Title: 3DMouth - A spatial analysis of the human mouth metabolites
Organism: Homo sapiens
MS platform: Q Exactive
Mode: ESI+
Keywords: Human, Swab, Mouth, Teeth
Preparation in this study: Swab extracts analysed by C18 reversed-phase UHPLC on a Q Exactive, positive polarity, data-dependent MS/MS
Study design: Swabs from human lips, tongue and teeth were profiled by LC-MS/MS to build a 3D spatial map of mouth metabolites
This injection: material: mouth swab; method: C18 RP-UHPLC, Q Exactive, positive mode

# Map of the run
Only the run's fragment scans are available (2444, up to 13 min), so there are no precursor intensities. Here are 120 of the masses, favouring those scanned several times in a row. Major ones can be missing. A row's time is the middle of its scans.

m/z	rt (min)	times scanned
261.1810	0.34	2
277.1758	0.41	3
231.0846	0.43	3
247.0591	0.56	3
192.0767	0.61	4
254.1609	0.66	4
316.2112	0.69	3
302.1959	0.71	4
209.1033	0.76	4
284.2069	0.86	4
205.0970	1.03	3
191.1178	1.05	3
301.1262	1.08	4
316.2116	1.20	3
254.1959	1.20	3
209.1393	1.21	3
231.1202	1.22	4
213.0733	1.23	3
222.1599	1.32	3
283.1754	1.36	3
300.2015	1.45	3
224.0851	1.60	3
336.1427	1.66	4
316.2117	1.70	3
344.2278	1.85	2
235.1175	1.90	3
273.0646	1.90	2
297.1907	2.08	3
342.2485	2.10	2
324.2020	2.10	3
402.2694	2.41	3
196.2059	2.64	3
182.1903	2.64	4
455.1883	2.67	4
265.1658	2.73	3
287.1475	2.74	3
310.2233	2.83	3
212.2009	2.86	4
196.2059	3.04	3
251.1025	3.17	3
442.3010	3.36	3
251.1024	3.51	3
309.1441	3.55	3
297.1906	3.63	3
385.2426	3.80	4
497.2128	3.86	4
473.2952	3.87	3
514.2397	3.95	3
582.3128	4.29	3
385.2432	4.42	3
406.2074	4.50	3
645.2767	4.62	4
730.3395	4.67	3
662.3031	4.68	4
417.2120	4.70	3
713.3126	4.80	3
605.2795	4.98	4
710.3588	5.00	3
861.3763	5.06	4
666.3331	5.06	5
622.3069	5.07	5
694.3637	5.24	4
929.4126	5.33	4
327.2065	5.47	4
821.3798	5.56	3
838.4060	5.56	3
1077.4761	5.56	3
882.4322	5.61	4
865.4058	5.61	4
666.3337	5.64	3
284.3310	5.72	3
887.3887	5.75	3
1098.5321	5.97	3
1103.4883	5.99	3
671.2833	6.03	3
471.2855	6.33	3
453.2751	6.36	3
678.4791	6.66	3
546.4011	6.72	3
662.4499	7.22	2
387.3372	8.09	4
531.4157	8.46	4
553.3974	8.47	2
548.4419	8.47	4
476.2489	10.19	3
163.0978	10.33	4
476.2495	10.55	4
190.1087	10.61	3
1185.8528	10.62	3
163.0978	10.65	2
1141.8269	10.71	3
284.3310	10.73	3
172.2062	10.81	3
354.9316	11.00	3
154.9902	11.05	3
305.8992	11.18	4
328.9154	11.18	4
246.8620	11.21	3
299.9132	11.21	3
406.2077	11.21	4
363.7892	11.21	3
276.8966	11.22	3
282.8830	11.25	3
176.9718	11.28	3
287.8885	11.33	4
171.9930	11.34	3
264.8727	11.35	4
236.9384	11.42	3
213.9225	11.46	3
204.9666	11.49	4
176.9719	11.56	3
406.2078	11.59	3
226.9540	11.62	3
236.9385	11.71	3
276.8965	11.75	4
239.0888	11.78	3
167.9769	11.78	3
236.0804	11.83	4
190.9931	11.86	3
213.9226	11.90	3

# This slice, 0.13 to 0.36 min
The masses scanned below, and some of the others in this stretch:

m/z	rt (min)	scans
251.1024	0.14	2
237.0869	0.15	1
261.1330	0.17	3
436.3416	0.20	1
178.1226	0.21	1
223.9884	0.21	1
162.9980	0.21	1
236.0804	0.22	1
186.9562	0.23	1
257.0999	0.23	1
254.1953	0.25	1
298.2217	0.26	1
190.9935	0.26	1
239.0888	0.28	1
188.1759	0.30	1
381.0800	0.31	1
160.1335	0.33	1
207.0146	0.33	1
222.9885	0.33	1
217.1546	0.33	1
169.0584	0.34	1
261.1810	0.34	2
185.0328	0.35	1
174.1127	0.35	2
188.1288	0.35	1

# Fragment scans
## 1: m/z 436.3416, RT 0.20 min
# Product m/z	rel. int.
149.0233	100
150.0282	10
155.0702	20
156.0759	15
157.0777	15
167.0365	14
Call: C26H46NO4+; most likely C26H42O4 as [M+NH4]+. No structure assigned. This scan alone may not settle the call.
Peak assignments:
149.0233: C8H5O3+
Candidates for C26H42O4 [M+NH4]+, with the chance of each:
Dinonyl phthalate, CCCCCCCCCOC(=O)c1ccccc1C(=O)OCCCCCCCCC (0.07)
dinonan-2-yl benzene-1,3-dicarboxylate, CCCCCCCC(C)OC(=O)c1cccc(C(=O)OC(C)CCCCCCC)c1 (0.03)
none of these (0.90)

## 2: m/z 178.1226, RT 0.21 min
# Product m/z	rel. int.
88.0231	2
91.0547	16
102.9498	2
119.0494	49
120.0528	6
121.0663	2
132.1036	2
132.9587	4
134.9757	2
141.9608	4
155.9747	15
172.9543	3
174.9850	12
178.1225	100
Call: Ion formula C11H16NO+; adduct and structure open. This scan alone may not settle the call.
Peak assignments:
91.0547: C7H7+ (loss of C4H9NO)
119.0494: C8H7O+ (loss of C3H9N)
121.0663: C8H9O+ (loss of C3H7N)
178.1225: C11H16NO+ (precursor)

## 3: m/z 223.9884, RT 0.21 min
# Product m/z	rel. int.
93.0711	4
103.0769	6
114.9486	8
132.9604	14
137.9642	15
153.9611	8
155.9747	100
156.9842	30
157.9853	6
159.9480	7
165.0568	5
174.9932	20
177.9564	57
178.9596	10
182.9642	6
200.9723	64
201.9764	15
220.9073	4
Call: Reads as inorganic or metal-containing ion.

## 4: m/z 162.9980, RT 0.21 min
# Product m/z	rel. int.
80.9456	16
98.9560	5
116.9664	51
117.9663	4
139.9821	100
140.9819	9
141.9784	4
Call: Reads as inorganic or metal-containing ion.

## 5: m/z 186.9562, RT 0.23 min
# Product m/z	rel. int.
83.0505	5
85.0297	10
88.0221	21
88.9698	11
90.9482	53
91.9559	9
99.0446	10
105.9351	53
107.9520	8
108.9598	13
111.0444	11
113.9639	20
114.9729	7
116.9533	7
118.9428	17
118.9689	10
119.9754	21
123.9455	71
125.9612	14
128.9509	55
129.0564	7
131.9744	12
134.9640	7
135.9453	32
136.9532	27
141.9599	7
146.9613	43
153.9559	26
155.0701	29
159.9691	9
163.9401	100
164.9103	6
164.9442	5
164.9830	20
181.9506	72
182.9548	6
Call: Reads as inorganic or metal-containing ion.

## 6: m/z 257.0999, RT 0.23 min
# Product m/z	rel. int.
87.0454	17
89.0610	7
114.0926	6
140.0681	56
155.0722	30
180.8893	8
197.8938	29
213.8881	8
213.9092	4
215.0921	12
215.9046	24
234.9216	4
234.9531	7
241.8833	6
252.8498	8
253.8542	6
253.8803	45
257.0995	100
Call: Ion formula C10H18NaO6+; adduct and structure open. This ion alone may not settle the call. Some main peaks are unassigned, so the spectrum may be mixed.

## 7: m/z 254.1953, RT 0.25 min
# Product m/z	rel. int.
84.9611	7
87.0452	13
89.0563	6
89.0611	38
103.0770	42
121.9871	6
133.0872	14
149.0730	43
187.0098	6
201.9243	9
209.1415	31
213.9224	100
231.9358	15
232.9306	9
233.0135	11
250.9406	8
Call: Tentative composition C11H28NO5+. Some main peaks are unassigned, so the spectrum may be mixed.

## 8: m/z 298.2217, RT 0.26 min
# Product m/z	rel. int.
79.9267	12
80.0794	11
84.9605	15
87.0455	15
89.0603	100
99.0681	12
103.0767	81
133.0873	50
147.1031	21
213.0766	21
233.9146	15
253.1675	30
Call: C13H32NO6+; most likely C13H28O6 as [M+NH4]+. No structure assigned. Likely class: Organooxygen compounds.
Peak assignments:
87.0455: C4H7O2+
89.0603: C4H9O2+
103.0767: C5H11O2+
147.1031: C7H15O3+
253.1675: C11H25O6+ (loss of C2H7N)

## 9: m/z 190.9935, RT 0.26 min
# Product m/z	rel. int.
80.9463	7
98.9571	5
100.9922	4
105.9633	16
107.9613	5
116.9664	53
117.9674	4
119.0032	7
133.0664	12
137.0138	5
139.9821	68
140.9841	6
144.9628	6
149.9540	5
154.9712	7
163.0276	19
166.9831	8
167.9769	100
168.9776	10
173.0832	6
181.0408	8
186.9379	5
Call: Reads as inorganic or metal-containing ion.

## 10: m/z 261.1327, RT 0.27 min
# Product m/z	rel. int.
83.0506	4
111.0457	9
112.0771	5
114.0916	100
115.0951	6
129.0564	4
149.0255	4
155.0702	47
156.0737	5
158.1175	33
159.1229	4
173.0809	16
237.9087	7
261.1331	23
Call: Tentative composition C12H21O6+. This scan alone may not settle the call.

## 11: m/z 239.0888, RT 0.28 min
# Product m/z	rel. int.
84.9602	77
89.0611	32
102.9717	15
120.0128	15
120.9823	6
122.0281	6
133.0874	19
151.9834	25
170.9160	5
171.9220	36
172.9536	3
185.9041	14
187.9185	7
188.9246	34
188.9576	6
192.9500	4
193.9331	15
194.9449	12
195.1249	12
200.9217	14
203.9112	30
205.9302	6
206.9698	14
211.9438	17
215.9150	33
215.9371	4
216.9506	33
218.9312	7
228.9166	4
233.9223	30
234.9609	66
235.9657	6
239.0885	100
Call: Ion formula C10H16NaO5+; adduct and structure open. This ion alone may not settle the call. Some main peaks are unassigned, so the spectrum may be mixed.

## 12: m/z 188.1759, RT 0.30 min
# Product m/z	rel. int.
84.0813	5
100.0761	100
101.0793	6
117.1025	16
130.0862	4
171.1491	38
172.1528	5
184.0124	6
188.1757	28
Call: Tentatively N1-Acetylspermidine, CC(=O)NCCCNCCCCN or a related isomer (C9H21N3O, [M+H]+).
Peak assignments:
84.0813: C5H10N+
100.0761: C5H10NO+ (loss of C4H12N2)
117.1025: C5H13N2O+ (loss of C4H9N)
171.1491: C9H19N2O+ (loss of NH3)
188.1757: C9H22N3O+ (precursor)
Candidates for C9H21N3O [M+H]+, with the chance of each:
N1-Acetylspermidine, CC(=O)NCCCNCCCCN (0.19)
none of these (0.81)

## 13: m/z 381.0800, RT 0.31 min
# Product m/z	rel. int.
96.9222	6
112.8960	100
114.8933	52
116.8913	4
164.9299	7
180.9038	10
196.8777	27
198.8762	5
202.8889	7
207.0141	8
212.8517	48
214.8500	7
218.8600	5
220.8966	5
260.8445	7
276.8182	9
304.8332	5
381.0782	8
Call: Reads as inorganic or metal-containing ion.

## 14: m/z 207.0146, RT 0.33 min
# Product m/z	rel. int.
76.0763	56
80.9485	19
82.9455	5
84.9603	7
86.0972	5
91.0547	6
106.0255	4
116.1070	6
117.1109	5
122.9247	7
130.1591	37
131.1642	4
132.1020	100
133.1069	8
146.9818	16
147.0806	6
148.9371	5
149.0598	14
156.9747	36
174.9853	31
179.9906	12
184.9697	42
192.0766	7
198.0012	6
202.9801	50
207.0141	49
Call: Tentative composition C5H9KN2NaO3+. This ion alone may not settle the call. Some main peaks are unassigned, so the spectrum may be mixed.

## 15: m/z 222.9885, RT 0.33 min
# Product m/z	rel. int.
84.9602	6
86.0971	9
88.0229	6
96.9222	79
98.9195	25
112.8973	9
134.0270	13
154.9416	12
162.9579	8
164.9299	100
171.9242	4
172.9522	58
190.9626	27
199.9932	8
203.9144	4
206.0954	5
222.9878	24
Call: Reads as inorganic or metal-containing ion.

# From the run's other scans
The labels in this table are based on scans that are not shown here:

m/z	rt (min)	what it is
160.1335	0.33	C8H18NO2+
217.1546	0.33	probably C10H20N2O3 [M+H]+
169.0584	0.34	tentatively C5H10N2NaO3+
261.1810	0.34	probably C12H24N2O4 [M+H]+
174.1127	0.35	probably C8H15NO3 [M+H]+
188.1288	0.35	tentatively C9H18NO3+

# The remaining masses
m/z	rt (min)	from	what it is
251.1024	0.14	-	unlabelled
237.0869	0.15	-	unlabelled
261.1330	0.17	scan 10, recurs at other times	tentatively C12H21O6+ (perhaps background, or a peak's tail)
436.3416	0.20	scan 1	probably C26H42O4 [M+NH4]+
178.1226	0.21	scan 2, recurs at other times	probably C11H16NO+ (perhaps background, or a peak's tail)
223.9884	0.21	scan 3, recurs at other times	probably an inorganic or metal-containing ion (perhaps background, or a peak's tail)
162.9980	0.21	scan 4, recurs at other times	probably an inorganic or metal-containing ion (perhaps background, or a peak's tail)
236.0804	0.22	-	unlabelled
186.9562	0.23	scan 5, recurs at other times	probably an inorganic or metal-containing ion (perhaps background, or a peak's tail)
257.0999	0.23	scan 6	probably C10H18NaO6+ (the spectrum may be mixed)
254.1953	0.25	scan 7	tentatively C11H28NO5+ (the spectrum may be mixed)
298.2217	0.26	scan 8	probably C13H28O6 [M+NH4]+
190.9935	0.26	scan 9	probably an inorganic or metal-containing ion
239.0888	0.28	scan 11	probably C10H16NaO5+ (the spectrum may be mixed)
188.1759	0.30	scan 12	tentatively N1-Acetylspermidine or an isomer, C9H21N3O [M+H]+
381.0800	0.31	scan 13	probably an inorganic or metal-containing ion
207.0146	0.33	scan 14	tentatively C5H9KN2NaO3+ (the spectrum may be mixed)
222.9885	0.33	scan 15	probably an inorganic or metal-containing ion
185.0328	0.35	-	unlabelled